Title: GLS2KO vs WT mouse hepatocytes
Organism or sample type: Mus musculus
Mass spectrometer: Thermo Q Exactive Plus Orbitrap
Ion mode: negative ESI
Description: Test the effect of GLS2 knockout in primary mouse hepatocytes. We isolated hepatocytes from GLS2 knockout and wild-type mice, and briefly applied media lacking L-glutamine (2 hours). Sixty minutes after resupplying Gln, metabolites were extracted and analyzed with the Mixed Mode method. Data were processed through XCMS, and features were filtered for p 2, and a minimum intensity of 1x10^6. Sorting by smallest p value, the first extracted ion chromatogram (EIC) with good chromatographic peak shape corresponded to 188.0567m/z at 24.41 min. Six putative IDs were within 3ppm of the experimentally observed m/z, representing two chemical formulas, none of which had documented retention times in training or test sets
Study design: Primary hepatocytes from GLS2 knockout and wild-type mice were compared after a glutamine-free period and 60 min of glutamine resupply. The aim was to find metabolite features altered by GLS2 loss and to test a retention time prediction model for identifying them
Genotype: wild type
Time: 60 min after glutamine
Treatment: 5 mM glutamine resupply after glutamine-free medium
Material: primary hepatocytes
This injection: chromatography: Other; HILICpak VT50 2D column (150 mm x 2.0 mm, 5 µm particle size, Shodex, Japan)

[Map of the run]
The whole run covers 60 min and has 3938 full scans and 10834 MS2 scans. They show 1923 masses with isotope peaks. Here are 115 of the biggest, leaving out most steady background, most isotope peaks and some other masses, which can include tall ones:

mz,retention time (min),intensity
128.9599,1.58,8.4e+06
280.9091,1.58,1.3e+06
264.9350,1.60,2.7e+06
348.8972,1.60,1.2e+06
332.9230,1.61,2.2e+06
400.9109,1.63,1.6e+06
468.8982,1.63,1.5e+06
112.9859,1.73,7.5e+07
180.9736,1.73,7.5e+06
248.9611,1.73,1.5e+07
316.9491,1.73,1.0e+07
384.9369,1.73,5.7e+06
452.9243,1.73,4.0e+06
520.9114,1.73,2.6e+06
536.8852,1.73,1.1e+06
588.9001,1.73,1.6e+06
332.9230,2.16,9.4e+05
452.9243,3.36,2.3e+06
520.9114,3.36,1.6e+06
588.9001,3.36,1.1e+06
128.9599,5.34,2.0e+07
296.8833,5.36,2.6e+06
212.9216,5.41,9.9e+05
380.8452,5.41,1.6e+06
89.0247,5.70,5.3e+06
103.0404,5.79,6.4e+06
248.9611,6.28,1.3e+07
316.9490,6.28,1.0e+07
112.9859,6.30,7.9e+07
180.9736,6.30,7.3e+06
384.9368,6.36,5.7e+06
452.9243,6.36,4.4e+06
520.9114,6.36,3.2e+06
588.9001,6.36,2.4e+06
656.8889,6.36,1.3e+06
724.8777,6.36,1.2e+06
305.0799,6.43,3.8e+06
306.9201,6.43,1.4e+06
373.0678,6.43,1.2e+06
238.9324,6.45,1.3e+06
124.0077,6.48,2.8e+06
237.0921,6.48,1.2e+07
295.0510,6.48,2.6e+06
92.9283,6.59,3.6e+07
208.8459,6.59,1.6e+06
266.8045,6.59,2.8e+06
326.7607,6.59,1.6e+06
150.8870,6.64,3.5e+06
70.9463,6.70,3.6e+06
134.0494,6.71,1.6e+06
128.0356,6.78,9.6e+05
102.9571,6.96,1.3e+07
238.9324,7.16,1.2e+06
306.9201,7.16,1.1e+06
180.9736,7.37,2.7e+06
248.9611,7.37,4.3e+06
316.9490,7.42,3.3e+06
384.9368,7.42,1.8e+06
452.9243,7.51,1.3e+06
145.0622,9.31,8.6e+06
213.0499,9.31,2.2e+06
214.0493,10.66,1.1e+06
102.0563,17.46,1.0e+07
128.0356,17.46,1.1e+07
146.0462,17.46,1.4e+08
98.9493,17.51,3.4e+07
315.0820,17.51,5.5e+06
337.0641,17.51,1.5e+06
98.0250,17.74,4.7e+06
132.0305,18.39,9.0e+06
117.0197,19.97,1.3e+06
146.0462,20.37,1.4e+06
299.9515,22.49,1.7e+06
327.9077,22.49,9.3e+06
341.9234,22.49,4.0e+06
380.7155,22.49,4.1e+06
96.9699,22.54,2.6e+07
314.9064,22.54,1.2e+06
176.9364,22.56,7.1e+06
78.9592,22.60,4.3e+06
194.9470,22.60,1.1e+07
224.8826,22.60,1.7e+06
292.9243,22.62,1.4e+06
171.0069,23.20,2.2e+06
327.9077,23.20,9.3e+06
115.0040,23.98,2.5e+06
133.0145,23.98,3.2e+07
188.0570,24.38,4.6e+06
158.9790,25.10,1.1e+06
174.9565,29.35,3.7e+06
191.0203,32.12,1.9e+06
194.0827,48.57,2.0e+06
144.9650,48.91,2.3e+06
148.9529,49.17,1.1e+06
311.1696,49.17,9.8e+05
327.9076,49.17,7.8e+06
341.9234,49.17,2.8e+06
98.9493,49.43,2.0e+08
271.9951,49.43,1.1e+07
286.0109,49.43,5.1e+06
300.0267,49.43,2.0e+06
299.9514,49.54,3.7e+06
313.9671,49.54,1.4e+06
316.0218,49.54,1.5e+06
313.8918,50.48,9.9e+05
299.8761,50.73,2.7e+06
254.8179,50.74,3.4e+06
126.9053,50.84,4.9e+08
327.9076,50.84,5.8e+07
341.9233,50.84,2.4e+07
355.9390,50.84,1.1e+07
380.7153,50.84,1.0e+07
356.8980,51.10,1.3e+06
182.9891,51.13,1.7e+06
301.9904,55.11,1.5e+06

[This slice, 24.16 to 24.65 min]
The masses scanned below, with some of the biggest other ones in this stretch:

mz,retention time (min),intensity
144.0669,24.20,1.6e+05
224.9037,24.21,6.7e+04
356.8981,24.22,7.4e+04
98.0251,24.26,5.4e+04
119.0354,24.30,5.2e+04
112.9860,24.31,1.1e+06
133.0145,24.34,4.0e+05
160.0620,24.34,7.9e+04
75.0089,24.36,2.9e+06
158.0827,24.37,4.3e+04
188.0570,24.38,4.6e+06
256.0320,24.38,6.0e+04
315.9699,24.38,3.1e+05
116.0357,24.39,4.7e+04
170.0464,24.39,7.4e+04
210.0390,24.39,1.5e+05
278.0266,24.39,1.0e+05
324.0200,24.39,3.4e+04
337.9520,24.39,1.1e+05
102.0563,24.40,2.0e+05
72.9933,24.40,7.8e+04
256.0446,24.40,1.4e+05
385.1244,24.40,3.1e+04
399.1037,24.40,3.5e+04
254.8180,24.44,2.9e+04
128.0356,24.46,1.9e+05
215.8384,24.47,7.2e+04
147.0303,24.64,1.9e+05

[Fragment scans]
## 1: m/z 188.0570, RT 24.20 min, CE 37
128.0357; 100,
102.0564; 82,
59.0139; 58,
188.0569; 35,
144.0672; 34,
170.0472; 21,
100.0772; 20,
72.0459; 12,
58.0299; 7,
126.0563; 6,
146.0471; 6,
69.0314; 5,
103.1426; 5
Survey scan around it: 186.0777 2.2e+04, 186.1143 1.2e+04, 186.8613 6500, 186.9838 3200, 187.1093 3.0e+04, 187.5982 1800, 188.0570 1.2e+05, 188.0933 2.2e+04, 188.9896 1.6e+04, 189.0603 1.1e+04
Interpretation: Neutral losses: CO2 (carbon dioxide) to 144.0672, C2H4O2 (acetic acid) to 128.0357, C5H7NO3 (pyroglutamic acid) to 59.0139. Characteristic ions: 59.0139 acetate or sugar cross-ring ion. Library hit: N-acetyl-dl-glutamic acid; C7H11NO5; [M-H]-; CC(=O)NC(CCC(=O)O)C(=O)O. (Carboxylic acids and derivatives)

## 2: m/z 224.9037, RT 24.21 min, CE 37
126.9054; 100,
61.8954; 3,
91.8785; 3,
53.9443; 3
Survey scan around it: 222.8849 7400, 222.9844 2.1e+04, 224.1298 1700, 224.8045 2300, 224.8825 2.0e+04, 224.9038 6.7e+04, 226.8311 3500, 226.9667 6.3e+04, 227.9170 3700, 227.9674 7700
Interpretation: Reads as inorganic or metal-containing ion. Confidence 0.65.

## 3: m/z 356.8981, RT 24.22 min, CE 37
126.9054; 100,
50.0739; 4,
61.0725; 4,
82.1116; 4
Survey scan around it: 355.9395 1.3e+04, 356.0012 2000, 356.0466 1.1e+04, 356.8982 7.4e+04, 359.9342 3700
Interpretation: Reads as inorganic or metal-containing ion. Confidence 0.65.

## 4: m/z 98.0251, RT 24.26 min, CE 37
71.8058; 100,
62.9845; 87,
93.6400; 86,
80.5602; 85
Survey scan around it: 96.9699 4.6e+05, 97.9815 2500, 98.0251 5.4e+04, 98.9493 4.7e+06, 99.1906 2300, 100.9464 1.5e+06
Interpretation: Ion formula C4H4NO2-; adduct and structure open. A better scan would help confirm this. Some main peaks are unassigned, so the spectrum may be mixed.

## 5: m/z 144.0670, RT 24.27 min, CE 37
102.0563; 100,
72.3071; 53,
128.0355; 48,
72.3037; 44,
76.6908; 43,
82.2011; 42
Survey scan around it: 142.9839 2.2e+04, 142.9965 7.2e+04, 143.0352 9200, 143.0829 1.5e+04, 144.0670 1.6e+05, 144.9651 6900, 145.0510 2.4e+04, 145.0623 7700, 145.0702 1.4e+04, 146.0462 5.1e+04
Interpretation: Mass differences fit C2H2O to 102.0563. Ion C6H10NO3-, likely [M-H]- of C6H11NO3; structure open. Some main peaks are unassigned, so the spectrum may be mixed.

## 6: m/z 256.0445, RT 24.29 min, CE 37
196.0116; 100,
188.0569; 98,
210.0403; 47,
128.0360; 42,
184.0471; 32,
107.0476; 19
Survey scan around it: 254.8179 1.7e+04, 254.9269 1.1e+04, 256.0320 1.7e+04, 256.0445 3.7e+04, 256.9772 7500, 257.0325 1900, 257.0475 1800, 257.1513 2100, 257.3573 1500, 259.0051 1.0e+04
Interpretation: Elutes with scan 1, and together they fit one molecule, C7H11NO5, as [M-H]- there and [M-H+HCOONa]- here. The ion is then C8H11NNaO7-.

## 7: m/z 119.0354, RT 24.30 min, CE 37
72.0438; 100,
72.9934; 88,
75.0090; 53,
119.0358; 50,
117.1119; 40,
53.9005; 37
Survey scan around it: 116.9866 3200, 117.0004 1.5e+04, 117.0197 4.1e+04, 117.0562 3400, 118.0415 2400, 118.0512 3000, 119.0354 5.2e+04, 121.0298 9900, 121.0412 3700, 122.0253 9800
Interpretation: Mass differences fit C2H6O to 72.9934. Assigned product ions: 75.0090 C2H3O3-, 72.9934 C2HO3-. Ion formula C4H7O4-; adduct and structure open.

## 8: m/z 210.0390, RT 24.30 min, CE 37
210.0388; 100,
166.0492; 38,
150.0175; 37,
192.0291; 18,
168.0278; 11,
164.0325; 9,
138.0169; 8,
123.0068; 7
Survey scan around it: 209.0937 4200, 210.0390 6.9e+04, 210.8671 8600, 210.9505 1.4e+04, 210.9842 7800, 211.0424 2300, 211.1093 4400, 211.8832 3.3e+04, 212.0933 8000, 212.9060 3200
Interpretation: Appears at about the same time as scan 1, and together they fit one molecule, C7H11NO5, as [M-H]- there and [M+Na-2H]- here. That would make the ion C7H9NNaO5-.

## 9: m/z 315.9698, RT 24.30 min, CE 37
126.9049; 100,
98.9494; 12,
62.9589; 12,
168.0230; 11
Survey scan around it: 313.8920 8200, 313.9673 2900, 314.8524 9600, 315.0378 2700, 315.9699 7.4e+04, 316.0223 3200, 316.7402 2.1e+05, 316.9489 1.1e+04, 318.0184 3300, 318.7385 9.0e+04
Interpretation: Reads as inorganic or metal-containing ion. Confidence 0.65.

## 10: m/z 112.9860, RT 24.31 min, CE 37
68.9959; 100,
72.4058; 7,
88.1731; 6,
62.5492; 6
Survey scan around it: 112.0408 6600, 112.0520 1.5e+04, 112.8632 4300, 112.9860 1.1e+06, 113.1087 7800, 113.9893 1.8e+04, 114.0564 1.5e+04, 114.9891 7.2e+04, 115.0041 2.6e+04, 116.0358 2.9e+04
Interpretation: Mass differences fit CO2 to 68.9959. [M-H]- of C2HF3O2, probably Trifluoroacetic acid, O=C(O)C(F)(F)F. Confidence 0.77. Likely class: Carboxylic acids and derivatives. A better scan would help confirm this.
Ranked candidates for C2HF3O2 [M-H]-: Trifluoroacetic acid, O=C(O)C(F)(F)F, p=0.77; none of these, p=0.23

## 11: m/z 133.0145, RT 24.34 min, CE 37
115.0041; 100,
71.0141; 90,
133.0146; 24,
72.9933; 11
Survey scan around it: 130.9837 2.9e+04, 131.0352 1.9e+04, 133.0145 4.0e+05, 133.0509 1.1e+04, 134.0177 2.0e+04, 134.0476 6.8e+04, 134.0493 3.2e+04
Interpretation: Peaks explained: 115.0041 C4H3O4-, 72.9933 C2HO3-, 71.0141 C3H3O2-. Ion formula C4H5O5-; adduct and structure open. Confidence 1.00.

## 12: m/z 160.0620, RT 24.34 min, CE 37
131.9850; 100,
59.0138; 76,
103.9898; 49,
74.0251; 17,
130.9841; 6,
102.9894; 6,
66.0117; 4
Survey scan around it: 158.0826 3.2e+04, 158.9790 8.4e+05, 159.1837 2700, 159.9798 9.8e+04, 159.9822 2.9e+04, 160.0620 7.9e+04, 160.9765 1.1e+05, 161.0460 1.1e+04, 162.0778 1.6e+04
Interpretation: Peaks explained: 74.0251 C2H4NO2-, 59.0138 C2H3O2-. Ion formula C6H10NO4-; adduct and structure open. Some main peaks are unassigned, so the spectrum may be mixed. The spectrum may be mixed.

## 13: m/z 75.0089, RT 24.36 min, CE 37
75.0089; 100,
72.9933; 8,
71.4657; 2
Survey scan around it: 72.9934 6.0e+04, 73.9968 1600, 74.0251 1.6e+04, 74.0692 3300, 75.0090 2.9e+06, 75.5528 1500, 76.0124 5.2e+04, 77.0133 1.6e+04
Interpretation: Ion formula C2H3O3-; adduct and structure open. Possibly formed in the source.

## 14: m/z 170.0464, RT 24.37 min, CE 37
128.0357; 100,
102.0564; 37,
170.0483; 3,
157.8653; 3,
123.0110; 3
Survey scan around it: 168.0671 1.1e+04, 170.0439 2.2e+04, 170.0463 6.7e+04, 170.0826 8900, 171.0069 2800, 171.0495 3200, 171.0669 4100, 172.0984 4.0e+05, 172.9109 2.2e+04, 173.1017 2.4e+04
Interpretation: Appears at about the same time as scan 1, and together they fit one molecule, C7H11NO5, as [M-H]- there and [M-H-H2O]- here. That would make the ion C7H8NO4-.

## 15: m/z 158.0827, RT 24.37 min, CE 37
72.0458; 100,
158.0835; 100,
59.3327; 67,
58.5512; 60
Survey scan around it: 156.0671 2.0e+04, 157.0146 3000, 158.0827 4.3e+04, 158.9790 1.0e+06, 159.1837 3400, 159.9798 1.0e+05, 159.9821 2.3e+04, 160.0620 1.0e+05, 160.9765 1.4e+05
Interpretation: Ion formula C7H12NO3-; adduct and structure open. A better scan would help confirm this.

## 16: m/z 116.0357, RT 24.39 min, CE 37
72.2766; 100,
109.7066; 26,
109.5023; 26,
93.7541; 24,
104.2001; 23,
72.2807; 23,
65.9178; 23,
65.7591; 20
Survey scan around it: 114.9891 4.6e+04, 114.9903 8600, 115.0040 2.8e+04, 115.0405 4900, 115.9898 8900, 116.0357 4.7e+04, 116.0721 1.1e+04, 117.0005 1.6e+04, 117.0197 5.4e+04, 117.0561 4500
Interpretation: Ion formula C4H6NO3-; adduct and structure open. A better scan would help confirm this. Some main peaks are unassigned, so the spectrum may be mixed.

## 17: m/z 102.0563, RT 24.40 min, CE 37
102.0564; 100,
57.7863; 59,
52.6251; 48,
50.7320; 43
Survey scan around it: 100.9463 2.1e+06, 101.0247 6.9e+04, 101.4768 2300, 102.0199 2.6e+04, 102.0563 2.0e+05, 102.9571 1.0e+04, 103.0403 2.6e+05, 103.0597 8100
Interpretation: Tentative composition C4H8NO2-. Possibly formed in the source. Some main peaks are unassigned, so the spectrum may be mixed.

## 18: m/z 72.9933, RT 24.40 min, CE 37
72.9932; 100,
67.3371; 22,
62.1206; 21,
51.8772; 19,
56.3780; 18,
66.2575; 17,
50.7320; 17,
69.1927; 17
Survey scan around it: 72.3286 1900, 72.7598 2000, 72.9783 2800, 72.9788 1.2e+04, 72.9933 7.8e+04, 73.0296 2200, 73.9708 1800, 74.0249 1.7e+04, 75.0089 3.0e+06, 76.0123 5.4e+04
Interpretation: Ion formula C2HO3-; adduct and structure open. Another ion of the same compound would help confirm this. Some main peaks are unassigned, so the spectrum may be mixed.

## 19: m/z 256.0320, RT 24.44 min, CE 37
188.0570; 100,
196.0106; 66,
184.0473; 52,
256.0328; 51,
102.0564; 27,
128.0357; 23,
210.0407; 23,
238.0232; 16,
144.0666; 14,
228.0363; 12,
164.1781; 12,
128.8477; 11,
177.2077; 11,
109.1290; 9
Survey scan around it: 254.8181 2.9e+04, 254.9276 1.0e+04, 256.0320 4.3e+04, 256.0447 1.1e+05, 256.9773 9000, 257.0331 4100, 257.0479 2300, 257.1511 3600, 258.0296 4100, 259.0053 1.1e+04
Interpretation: Mass differences fit C2H4O2 to 196.0106. No confident formula. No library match. The spectrum may be mixed.

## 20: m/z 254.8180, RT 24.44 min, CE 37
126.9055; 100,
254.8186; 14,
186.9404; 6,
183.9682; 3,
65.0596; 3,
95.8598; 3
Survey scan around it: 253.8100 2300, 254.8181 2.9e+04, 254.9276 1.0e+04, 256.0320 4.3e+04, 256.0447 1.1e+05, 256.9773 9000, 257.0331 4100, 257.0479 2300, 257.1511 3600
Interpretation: Reads as inorganic or metal-containing ion. Confidence 0.65.

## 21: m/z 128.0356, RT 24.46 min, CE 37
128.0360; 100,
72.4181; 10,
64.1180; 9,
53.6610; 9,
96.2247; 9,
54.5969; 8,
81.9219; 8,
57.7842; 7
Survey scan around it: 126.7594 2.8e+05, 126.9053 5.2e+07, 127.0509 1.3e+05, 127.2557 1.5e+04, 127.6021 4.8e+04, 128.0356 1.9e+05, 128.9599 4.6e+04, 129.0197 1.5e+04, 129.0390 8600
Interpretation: Ion formula C5H6NO3-; adduct and structure open. Possibly formed in the source.

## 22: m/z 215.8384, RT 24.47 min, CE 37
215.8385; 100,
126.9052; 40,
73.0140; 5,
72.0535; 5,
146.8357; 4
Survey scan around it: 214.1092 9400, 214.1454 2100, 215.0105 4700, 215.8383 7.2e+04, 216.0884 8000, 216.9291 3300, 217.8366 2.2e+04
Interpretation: Reads as inorganic or metal-containing ion. Confidence 0.65.

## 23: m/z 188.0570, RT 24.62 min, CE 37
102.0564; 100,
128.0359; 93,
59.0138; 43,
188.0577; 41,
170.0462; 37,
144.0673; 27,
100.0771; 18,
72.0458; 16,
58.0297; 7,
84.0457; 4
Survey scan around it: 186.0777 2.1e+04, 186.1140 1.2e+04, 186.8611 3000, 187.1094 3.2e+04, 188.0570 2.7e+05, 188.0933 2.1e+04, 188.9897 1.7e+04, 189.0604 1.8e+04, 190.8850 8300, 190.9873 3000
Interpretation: Neutral formula C7H11NO5 ([M-H]-); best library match N-acetyl-dl-glutamic acid, SMILES CC(=O)NC(CCC(=O)O)C(=O)O.

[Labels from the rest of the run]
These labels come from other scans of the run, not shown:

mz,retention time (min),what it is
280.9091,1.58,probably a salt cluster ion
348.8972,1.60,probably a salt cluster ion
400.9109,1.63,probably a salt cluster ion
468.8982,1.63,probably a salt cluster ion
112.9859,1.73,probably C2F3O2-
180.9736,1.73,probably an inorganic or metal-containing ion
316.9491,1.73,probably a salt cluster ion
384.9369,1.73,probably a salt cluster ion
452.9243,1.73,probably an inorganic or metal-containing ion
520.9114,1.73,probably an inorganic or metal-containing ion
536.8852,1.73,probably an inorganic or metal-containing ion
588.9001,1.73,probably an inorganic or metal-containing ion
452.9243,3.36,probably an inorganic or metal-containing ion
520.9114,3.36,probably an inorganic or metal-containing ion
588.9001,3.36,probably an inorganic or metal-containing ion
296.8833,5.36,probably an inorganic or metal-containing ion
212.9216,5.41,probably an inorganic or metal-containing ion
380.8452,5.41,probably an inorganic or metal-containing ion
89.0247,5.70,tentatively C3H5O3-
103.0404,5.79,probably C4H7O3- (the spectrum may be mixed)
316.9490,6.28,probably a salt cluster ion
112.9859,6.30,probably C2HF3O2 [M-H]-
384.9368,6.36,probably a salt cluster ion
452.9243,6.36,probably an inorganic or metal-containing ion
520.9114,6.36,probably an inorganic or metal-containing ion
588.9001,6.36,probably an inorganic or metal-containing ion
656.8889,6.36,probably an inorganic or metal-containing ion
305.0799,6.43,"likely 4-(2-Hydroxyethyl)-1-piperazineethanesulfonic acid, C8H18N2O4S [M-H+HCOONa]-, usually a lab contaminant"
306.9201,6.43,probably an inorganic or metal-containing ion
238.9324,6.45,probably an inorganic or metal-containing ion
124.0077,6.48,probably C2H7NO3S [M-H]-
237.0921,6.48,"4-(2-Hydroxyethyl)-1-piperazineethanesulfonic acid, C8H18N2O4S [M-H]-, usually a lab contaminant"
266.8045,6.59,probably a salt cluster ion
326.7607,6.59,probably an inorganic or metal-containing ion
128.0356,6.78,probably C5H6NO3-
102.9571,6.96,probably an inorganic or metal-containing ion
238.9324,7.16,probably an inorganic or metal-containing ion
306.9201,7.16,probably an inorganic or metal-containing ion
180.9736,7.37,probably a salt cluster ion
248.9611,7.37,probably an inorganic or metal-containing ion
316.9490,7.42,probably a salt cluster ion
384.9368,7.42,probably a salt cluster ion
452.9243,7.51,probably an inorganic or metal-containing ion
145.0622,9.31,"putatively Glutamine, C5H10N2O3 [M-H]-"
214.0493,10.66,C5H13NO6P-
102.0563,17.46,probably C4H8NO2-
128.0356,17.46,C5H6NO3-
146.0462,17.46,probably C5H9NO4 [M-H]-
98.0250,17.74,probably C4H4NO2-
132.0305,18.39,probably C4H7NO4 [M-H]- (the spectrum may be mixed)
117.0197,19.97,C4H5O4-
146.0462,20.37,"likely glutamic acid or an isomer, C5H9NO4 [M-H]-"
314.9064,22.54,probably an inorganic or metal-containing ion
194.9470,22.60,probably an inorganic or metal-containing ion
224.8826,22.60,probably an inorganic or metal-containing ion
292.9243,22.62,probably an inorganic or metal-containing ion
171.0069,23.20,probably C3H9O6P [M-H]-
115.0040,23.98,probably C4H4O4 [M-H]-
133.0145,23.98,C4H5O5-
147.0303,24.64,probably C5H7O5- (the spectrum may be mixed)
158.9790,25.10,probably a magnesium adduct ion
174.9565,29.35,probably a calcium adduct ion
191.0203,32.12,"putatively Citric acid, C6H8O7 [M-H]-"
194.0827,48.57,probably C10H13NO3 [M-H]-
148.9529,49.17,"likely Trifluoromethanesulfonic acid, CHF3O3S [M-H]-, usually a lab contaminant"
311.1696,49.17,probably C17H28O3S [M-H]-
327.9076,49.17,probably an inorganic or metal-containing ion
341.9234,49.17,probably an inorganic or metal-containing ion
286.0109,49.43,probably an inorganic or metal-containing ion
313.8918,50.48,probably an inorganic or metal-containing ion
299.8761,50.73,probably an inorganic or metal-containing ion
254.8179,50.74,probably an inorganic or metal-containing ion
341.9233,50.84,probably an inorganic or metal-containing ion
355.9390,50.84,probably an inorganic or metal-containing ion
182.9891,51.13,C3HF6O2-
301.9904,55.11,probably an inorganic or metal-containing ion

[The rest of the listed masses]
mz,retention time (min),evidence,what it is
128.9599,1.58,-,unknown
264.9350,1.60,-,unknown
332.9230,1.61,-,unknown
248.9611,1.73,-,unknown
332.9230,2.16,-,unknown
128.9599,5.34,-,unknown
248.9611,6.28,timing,probably [2M+Na-2H]- of the molecule that gives 112.9859 (C2HF3O2)
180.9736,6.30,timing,probably [M-H+HCOONa]- of the molecule that gives 112.9859 (C2HF3O2)
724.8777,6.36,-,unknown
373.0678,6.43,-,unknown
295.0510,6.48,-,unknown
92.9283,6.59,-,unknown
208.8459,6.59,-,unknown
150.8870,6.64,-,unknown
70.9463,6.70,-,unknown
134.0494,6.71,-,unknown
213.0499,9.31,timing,probably [M-H+HCOONa]- of the molecule that gives 145.0622 (putatively Glutamine)
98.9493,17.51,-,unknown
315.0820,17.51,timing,probably [2M+Na-2H]- of the molecule that gives 146.0462 (C5H9NO4)
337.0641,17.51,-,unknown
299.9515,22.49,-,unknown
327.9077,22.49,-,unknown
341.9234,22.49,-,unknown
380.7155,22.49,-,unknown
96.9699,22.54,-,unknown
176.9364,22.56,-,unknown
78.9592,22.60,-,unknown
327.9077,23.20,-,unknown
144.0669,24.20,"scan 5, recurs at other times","probably C6H11NO3 [M-H]- (the spectrum may be mixed) (perhaps background, or a peak's tail)"
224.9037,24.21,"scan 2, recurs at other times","probably an inorganic or metal-containing ion (perhaps background, or a peak's tail)"
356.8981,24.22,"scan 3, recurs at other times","probably an inorganic or metal-containing ion (perhaps background, or a peak's tail)"
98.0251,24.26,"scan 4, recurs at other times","probably C4H4NO2- (the spectrum may be mixed) (perhaps background, or a peak's tail)"
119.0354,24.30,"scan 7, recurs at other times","probably C4H7O4- (perhaps background, or a peak's tail)"
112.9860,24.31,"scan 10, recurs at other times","likely Trifluoroacetic acid, C2HF3O2 [M-H]-, usually a lab contaminant (perhaps background, or a peak's tail)"
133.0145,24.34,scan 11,C4H5O5-
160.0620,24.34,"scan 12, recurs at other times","probably C6H10NO4- (the spectrum may be mixed) (perhaps background, or a peak's tail)"
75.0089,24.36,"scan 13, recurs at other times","probably C2H3O3- (perhaps background, or a peak's tail)"
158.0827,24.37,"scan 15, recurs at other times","probably C7H12NO3- (perhaps background, or a peak's tail)"
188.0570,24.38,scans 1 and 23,"putatively N-acetyl-dl-glutamic acid, C7H11NO5 [M-H]-"
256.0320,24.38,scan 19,unknown
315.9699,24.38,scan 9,probably an inorganic or metal-containing ion
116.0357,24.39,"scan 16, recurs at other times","probably C4H6NO3- (the spectrum may be mixed) (perhaps background, or a peak's tail)"
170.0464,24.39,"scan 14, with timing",probably [M-H-H2O]- of the molecule that gives 188.0570 (putatively N-acetyl-dl-glutamic acid)
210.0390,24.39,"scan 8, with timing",probably [M+Na-2H]- of the molecule that gives 188.0570 (putatively N-acetyl-dl-glutamic acid)
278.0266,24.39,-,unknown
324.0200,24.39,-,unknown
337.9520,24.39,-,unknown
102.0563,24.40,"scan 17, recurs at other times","tentatively C4H8NO2- (the spectrum may be mixed) (perhaps background, or a peak's tail)"
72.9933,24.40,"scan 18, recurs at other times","probably C2HO3- (the spectrum may be mixed) (perhaps background, or a peak's tail)"
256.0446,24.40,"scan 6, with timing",probably [M-H+HCOONa]- of the molecule that gives 188.0570 (putatively N-acetyl-dl-glutamic acid)
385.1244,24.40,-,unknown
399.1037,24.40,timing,probably [2M+Na-2H]- of the molecule that gives 188.0570 (putatively N-acetyl-dl-glutamic acid)
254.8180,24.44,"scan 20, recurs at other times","probably an inorganic or metal-containing ion (perhaps background, or a peak's tail)"
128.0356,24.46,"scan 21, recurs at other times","probably C5H6NO3- (perhaps background, or a peak's tail)"
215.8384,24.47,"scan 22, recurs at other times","probably an inorganic or metal-containing ion (perhaps background, or a peak's tail)"
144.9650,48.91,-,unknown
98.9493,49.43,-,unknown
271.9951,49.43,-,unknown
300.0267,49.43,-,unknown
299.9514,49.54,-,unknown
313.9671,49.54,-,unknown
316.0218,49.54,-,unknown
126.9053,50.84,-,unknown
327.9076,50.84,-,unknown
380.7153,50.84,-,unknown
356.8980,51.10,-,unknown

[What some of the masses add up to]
- At 6.30 min, 3 masses probably come from one molecule, C2HF3O2: 112.9859 [M-H]-, 180.9736 [M-H+HCOONa]- and 248.9611 [2M+Na-2H]-.
- At 9.31 min, 2 masses probably come from one molecule, putatively Glutamine (C5H10N2O3): 145.0622 [M-H]- and 213.0499 [M-H+HCOONa]-.
- At 17.46 min, 2 masses probably come from one molecule, C5H9NO4: 146.0462 [M-H]- and 315.0820 [2M+Na-2H]-.
- At 24.38 min, 5 masses probably come from one molecule, putatively N-acetyl-dl-glutamic acid (C7H11NO5): 188.0570 [M-H]-, 210.0390 [M+Na-2H]-, 256.0446 [M-H+HCOONa]-, 170.0464 [M-H-H2O]- and 399.1037 [2M+Na-2H]-.